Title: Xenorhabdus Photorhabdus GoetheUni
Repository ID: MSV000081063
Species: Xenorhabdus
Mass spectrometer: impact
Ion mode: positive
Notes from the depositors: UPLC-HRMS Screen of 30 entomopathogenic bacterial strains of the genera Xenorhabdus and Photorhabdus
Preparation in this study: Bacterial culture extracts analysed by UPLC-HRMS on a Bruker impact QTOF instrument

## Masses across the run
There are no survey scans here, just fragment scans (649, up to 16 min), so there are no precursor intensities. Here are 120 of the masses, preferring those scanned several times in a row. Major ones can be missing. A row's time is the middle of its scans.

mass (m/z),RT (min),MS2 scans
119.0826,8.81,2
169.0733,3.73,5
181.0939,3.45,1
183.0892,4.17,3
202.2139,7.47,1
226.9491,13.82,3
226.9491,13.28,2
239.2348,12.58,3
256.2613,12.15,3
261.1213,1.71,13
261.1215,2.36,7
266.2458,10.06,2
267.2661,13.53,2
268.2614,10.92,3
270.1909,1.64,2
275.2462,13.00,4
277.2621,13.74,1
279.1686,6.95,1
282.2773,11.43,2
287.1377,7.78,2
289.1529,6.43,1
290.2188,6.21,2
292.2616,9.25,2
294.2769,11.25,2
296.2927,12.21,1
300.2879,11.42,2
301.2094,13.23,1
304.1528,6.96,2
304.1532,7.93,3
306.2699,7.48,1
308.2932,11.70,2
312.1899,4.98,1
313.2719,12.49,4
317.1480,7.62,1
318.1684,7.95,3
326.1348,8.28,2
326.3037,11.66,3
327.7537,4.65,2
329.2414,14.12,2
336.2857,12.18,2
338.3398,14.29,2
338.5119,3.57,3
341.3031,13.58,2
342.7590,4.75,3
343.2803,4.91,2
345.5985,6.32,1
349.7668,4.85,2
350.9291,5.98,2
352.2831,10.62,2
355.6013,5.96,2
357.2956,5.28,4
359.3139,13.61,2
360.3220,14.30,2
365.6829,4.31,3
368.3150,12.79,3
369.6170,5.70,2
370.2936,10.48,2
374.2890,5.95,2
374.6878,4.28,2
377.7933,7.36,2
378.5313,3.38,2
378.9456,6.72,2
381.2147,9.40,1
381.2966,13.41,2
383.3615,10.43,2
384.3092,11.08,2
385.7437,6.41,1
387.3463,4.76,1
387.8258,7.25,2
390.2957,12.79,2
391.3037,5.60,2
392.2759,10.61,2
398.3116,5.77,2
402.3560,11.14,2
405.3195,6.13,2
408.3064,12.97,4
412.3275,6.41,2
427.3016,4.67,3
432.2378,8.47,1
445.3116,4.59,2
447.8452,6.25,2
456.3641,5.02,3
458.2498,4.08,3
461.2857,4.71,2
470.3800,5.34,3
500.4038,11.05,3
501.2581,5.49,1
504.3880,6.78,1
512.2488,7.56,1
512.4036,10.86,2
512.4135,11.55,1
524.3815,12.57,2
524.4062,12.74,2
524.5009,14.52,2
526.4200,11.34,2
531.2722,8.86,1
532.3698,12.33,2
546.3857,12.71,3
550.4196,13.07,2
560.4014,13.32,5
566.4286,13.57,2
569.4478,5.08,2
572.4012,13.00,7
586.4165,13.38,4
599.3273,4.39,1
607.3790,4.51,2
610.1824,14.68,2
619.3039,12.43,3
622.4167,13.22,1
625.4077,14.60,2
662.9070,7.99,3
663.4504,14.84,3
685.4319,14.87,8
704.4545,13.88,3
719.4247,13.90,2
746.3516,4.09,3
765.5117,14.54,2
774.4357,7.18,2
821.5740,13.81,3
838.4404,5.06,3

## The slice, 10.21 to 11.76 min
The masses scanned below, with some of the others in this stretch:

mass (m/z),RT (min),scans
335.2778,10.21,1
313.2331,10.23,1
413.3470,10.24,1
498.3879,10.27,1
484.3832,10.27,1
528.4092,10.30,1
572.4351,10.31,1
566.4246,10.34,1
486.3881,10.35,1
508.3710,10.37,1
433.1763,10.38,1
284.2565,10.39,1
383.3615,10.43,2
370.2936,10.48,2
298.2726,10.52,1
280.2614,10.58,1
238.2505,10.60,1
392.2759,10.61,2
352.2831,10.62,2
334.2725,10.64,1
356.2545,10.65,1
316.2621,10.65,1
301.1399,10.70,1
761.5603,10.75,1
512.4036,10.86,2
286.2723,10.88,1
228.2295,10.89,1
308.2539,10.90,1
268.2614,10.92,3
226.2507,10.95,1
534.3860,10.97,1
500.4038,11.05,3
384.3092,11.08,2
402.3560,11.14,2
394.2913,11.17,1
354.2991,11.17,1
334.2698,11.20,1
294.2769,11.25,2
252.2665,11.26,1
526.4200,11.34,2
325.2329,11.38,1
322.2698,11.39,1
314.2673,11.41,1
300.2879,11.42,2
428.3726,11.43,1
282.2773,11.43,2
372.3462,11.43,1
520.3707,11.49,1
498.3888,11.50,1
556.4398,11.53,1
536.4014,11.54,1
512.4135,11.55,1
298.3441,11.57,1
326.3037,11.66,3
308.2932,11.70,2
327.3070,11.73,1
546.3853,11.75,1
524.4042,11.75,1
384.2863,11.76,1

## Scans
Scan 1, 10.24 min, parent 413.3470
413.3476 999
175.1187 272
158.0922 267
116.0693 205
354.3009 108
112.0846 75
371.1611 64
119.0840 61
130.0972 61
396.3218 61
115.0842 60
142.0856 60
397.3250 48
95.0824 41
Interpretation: [M+H]+ of C22H44N4O3. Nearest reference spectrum C16:0 N-Acyl Arginine, CCCCCCCCCCCCCCCC(=O)NC(CCCN=C(N)N)C(=O)O; the fit is partial, so an isomer is as likely. Branching and double-bond position are not determined by this spectrum.
Peak assignments: 112.0846 = C5H10N3+; 115.0842 = C5H11N2O+; 116.0693 = C5H10NO2+; 130.0972 = C5H12N3O+; 354.3009 = C21H40NO3+ loss of CH5N3; 396.3218 = C22H42N3O3+ loss of NH3; 413.3476 = precursor

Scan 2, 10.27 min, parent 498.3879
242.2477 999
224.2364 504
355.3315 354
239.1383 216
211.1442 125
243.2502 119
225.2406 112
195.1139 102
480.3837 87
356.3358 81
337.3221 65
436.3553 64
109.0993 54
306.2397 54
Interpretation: Candidate ion formulas, none certain: C27H52N3O5+, score 0.15.

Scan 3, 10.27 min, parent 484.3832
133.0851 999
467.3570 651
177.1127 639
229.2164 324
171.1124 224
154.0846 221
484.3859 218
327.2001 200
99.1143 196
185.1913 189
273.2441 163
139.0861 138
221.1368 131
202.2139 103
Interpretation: Ion formula probably C24H54NO8+.
Peak assignments: 99.1143 = C7H15+; 133.0851 = C6H13O3+; 154.0846 = C8H12NO2+; 202.2139 = C12H28NO+; 221.1368 = C10H21O5+; 229.2164 = C14H29O2+; 327.2001 = C14H31O8+ loss of C10H23N; 467.3570 = C24H51O8+ loss of NH3

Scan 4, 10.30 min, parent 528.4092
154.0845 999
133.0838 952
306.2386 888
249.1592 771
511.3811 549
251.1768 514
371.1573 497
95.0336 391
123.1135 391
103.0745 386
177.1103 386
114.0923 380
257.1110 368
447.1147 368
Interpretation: Ion formula probably C26H58NO9+.
Peak assignments: 95.0336 = C2H7O4+; 103.0745 = C5H11O2+; 133.0838 = C6H13O3+; 154.0845 = C8H12NO2+; 177.1103 = C8H17O4+; 249.1592 = C19H21+; 251.1768 = C19H23+; 511.3811 = C26H55O9+ loss of NH3

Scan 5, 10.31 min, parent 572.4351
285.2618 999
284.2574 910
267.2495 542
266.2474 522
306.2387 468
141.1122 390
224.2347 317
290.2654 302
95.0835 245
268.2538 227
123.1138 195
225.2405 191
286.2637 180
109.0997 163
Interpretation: Ion formula probably C28H62NO10+. This scan alone may not settle the call.
Peak assignments: 95.0835 = C7H11+; 109.0997 = C8H13+; 123.1138 = C9H15+; 224.2347 = C15H30N+; 266.2474 = C17H32NO+; 284.2574 = C17H34NO2+; 290.2654 = C16H36NO3+; 306.2387 = C19H32NO2+

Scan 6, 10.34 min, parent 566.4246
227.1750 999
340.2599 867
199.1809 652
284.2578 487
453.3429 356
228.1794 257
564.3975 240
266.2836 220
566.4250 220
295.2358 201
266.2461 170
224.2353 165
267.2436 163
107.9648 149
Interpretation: C30H56N5O5+; most likely C30H55N5O5 as [M+H]+. No structure assigned. Class: Carboxylic acids and derivatives. This scan alone may not settle the call.
Peak assignments: 224.2353 = C15H30N+; 266.2461 = C17H32NO+; 266.2836 = C18H36N+; 267.2436 = C16H31N2O+; 284.2578 = C17H34NO2+; 340.2599 = C18H34N3O3+; 566.4250 = precursor

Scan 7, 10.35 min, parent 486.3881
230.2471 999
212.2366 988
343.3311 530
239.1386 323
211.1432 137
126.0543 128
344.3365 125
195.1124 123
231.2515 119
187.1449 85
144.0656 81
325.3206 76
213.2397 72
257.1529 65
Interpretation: Candidate ion formulas, none certain: C26H52N3O5+, score 0.51. The first would be C26H51N3O5 as [M+H]+. Assuming C26H52N3O5+: peaks explained: 325.3206 C20H41N2O+, 257.1529 C17H21O2+, 230.2471 C14H32NO+, 212.2366 C14H30N+, 211.1432 C11H19N2O2+, 195.1124 C10H15N2O2+, 187.1449 C14H19+, 144.0656 C6H10NO3+, 126.0543 C6H8NO2+.

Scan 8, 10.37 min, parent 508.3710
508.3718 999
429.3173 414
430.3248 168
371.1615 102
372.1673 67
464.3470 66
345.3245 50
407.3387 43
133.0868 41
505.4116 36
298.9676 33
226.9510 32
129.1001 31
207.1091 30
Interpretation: Losses from the precursor: C6H6 to 430.3248. Candidate ion formulas, none certain: C26H55NO6P+, score 0.46.

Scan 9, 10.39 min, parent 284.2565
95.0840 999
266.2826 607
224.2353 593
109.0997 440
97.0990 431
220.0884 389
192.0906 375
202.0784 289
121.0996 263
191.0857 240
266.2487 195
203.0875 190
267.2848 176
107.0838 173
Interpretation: Composition C17H34NO2+; not identified further.
Peak assignments: 95.0840 = C7H11+ loss of C10H23NO2; 97.0990 = C7H13+ loss of C10H21NO2; 107.0838 = C8H11+; 109.0997 = C8H13+ loss of C9H21NO2; 121.0996 = C9H13+; 224.2353 = C15H30N+ loss of C2H4O2

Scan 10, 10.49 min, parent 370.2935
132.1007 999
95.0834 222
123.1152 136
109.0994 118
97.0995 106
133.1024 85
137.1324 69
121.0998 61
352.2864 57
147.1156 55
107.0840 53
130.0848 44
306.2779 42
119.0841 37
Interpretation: Ion formula probably C21H40NO4+.
Peak assignments: 95.0834 = C7H11+; 97.0995 = C7H13+; 107.0840 = C8H11+; 109.0994 = C8H13+; 121.0998 = C9H13+; 123.1152 = C9H15+; 130.0848 = C6H12NO2+; 132.1007 = C6H14NO2+; 137.1324 = C10H17+; 147.1156 = C11H15+; 306.2779 = C20H36NO+ loss of CH2O2 + H2O

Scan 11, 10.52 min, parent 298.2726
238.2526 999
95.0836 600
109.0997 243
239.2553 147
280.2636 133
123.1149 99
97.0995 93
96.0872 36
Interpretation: C18H36NO2+; most likely C18H35NO2 as [M+H]+. No structure assigned.
Peak assignments: 95.0836 = C7H11+; 97.0995 = C7H13+; 109.0997 = C8H13+ loss of C10H23NO2; 123.1149 = C9H15+ loss of C9H21NO2; 238.2526 = C16H32N+ loss of C2H4O2; 280.2636 = C18H34NO+ loss of H2O
Structure candidates for C18H35NO2 [M+H]+, most likely first: CC(=O)NCCCCCCCC=CCCCCCCCO (in silico) 0.12; C=CCCCCCCCCCCCC(O)C(C)NC(C)=O (in silico) 0.03; something else 0.85

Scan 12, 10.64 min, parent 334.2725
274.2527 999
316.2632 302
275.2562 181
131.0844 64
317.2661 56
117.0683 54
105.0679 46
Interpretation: C21H36NO2+; most likely C21H35NO2 as [M+H]+. No structure assigned. Class: Benzene and substituted derivatives.
Peak assignments: 105.0679 = C8H9+; 117.0683 = C9H9+; 131.0844 = C10H11+; 274.2527 = C19H32N+ loss of C2H4O2; 316.2632 = C21H34NO+ loss of H2O

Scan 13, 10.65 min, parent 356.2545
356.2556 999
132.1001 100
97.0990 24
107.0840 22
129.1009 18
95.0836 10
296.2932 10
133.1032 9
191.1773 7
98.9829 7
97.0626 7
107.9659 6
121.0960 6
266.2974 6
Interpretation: Elutes with scan 12, and together they fit one molecule, C21H35NO2, as [M+H]+ there and [M+Na]+ here. So this ion is probably C21H35NNaO2+.
Peak assignments: 97.0990 = C7H13+; 107.0840 = C8H11+; 132.1001 = C6H14NO2+; 356.2556 = precursor

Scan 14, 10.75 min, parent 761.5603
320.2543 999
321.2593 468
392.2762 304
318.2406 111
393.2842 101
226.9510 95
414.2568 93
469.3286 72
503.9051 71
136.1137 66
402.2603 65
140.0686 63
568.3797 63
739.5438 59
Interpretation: Ion formula probably C42H78N2NaO8+. Another ion of the same compound would help confirm this.
Peak assignments: 226.9510 = C4N2NaO8+; 469.3286 = C28H46NaO4+

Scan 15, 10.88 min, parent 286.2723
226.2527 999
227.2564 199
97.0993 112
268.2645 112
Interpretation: C17H36NO2+; most likely C17H35NO2 as [M+H]+. No structure assigned.
Peak assignments: 97.0993 = C7H13+ loss of C10H23NO2; 226.2527 = C15H32N+ loss of C2H4O2

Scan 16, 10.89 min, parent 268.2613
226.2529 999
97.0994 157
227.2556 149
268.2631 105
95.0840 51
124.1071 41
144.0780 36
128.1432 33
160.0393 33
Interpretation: Comes out with scan 15, and the two masses fit one molecule, C17H35NO2, as [M+H]+ there and [M+H-H2O]+ here. That would make the ion C17H34NO+.
Peak assignments: 95.0840 = C7H11+ loss of C10H23NO; 97.0994 = C7H13+ loss of C10H21NO; 226.2529 = C15H32N+ loss of C2H2O; 268.2631 = precursor
Structure candidates for C17H33NO [M+H]+, most likely first: CCCCC=CCCCCCCCCCNC(C)=O (in silico) 0.17; something else 0.83

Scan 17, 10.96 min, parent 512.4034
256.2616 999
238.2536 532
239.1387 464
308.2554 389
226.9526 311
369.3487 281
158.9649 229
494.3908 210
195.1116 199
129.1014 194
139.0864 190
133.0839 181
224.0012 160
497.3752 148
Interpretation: Losses from the precursor: H2O to 494.3908.

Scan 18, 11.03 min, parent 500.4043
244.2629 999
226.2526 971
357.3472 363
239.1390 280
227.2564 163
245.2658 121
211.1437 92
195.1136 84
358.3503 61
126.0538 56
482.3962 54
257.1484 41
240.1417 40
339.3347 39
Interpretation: Ion formula probably C27H54N3O5+.
Peak assignments: 126.0538 = C6H8NO2+; 195.1136 = C15H15+; 226.2526 = C15H32N+; 244.2629 = C15H34NO+

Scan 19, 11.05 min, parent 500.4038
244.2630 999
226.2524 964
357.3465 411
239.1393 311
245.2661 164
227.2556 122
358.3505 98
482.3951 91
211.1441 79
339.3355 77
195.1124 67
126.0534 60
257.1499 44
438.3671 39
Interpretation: Ion formula probably C27H54N3O5+.
Peak assignments: 126.0534 = C6H8NO2+; 195.1124 = C10H15N2O2+; 226.2524 = C15H32N+; 244.2630 = C15H34NO+; 339.3355 = C21H43N2O+ loss of C6H11NO4; 482.3951 = C27H52N3O4+ loss of H2O

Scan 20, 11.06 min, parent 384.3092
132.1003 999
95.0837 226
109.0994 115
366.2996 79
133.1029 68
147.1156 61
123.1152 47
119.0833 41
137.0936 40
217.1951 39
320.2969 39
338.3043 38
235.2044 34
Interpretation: Ion formula probably C22H42NO4+. Class: Carboxylic acids and derivatives.
Peak assignments: 95.0837 = C7H11+; 109.0994 = C8H13+; 119.0833 = C9H11+; 123.1152 = C9H15+; 132.1003 = C6H14NO2+; 147.1156 = C11H15+; 366.2996 = C22H40NO3+ loss of H2O

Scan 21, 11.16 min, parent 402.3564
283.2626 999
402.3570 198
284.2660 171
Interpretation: Likely 2-hexadecanoyloxyethyl-bis(2-hydroxyethyl)-methylazanium, CCCCCCCCCCCCCCCC(=O)OCC[N+](C)(CCO)CCO or a close isomer (C23H48NO4, [M]+).
Peak assignments: 283.2626 = C18H35O2+ loss of C5H13NO2; 402.3570 = precursor

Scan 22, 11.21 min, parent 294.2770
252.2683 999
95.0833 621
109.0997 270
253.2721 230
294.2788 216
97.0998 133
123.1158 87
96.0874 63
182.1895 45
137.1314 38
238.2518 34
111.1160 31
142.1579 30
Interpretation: Candidate ion formulas, none certain: C19H36NO+, score 0.80. The first would be C19H35NO as [M+H]+. Assuming C19H36NO+: fragment formulas: 252.2683 C17H34N+, 182.1895 C12H24N+, 123.1158 C9H15+, 109.0997 C8H13+, 97.0998 C7H13+, 95.0833 C7H11+.

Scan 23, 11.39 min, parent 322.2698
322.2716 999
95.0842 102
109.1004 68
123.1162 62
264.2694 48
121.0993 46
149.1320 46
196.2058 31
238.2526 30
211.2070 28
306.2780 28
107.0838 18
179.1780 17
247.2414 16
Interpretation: C18H37NNaO2+; most likely C18H37NO2 as [M+Na]+. No structure assigned. Another ion of the same compound would help confirm this.
Peak assignments: 95.0842 = C7H11+; 109.1004 = C8H13+; 123.1162 = C9H15+; 149.1320 = C11H17+; 179.1780 = C13H23+; 196.2058 = C13H26N+ loss of C5H11NaO2; 238.2526 = C16H32N+ loss of C2H5NaO2; 247.2414 = C18H31+; 322.2716 = precursor

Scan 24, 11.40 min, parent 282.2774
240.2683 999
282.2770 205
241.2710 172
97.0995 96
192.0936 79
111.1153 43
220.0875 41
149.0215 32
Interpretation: Ion formula probably C18H36NO+. This scan alone may not settle the call.
Peak assignments: 97.0995 = C7H13+ loss of C11H23NO; 111.1153 = C8H15+ loss of C10H21NO; 240.2683 = C16H34N+ loss of C2H2O; 282.2770 = precursor

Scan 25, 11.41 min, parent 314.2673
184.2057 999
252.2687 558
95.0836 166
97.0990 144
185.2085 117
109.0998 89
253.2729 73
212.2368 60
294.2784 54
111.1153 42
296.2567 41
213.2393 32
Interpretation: C18H36NO3+; most likely C18H35NO3 as [M+H]+. No structure assigned.
Peak assignments: 95.0836 = C7H11+; 97.0990 = C7H13+; 109.0998 = C8H13+; 111.1153 = C8H15+; 184.2057 = C12H26N+ loss of C6H10O3; 212.2368 = C14H30N+ loss of C4H6O3; 252.2687 = C17H34N+ loss of CH2O3; 296.2567 = C18H34NO2+ loss of H2O

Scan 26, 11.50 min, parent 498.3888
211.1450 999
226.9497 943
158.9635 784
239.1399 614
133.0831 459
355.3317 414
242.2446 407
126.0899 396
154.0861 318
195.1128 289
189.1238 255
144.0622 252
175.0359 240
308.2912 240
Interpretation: Unknown.

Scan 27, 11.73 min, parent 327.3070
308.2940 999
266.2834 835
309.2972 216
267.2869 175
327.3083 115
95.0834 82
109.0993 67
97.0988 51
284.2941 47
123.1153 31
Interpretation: Composition C20H40NO2+; not identified further. What was isolated is the M+1 isotope of that ion.

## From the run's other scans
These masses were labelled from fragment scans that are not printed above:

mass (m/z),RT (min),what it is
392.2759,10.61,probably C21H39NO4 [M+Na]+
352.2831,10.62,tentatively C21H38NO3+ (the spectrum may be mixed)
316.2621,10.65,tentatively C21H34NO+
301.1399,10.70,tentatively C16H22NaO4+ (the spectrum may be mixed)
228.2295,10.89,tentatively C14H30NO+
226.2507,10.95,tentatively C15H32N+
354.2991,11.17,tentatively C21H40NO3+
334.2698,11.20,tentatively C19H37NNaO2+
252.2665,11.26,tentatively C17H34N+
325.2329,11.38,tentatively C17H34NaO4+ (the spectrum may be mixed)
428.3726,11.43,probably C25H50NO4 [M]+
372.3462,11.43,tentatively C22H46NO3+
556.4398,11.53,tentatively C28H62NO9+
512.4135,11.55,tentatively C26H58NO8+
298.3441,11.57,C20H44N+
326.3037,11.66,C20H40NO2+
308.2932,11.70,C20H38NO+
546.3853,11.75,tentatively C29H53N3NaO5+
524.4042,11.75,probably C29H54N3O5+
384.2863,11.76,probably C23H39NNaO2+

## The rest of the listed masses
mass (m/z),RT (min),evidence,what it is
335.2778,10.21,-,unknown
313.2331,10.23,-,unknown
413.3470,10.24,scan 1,"tentatively C16:0 N-Acyl Arginine or an isomer, C22H44N4O3 [M+H]+"
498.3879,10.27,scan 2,unknown
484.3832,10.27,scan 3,tentatively C24H54NO8+
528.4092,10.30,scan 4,tentatively C26H58NO9+
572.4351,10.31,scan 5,tentatively C28H62NO10+
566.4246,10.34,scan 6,probably C30H55N5O5 [M+H]+
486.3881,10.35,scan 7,unknown
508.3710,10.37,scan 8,unknown
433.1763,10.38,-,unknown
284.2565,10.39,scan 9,C17H34NO2+
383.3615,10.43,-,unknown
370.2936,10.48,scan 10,tentatively C21H40NO4+
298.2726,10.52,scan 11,probably C18H35NO2 [M+H]+
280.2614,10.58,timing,probably [M+H-H2O]+ of the molecule that gives 298.2726 (C18H35NO2)
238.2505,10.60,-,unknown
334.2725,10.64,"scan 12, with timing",probably [M+H]+ of the molecule that gives 356.2545 (C21H35NO2)
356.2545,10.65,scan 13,probably C21H35NO2 [M+Na]+
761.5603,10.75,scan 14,tentatively C42H78N2NaO8+
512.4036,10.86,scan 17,unknown
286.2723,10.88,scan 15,probably C17H35NO2 [M+H]+
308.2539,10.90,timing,probably [M+Na]+ of the molecule that gives 286.2723 (C17H35NO2)
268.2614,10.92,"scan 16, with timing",probably [M+H-H2O]+ of the molecule that gives 286.2723 (C17H35NO2)
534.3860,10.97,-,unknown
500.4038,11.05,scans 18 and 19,tentatively C27H54N3O5+
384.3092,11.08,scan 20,tentatively C22H42NO4+
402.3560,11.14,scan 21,"likely 2-hexadecanoyloxyethyl-bis(2-hydroxyethyl)-methylazanium or an isomer, C23H48NO4 [M]+, usually a lab contaminant"
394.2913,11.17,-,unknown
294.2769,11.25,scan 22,unknown
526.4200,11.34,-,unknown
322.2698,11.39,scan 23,probably C18H37NO2 [M+Na]+
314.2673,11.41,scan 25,probably C18H35NO3 [M+H]+
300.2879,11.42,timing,probably [M+H]+ of the molecule that gives 322.2698 (C18H37NO2)
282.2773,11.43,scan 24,tentatively C18H36NO+
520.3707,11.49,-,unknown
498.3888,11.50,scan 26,unknown
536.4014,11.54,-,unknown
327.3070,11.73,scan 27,perhaps an isotope peak of C20H40NO2+

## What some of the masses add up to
- At 10.52 min, 2 masses probably come from one molecule, C18H35NO2: 298.2726 [M+H]+ and 280.2614 [M+H-H2O]+.
- At 10.65 min, 2 masses probably come from one molecule, C21H35NO2: 356.2545 [M+Na]+ and 334.2725 [M+H]+.
- At 10.88 min, 3 masses probably come from one molecule, C17H35NO2: 286.2723 [M+H]+, 308.2539 [M+Na]+ and 268.2614 [M+H-H2O]+.
- At 11.39 min, 2 masses probably come from one molecule, C18H37NO2: 322.2698 [M+Na]+ and 300.2879 [M+H]+.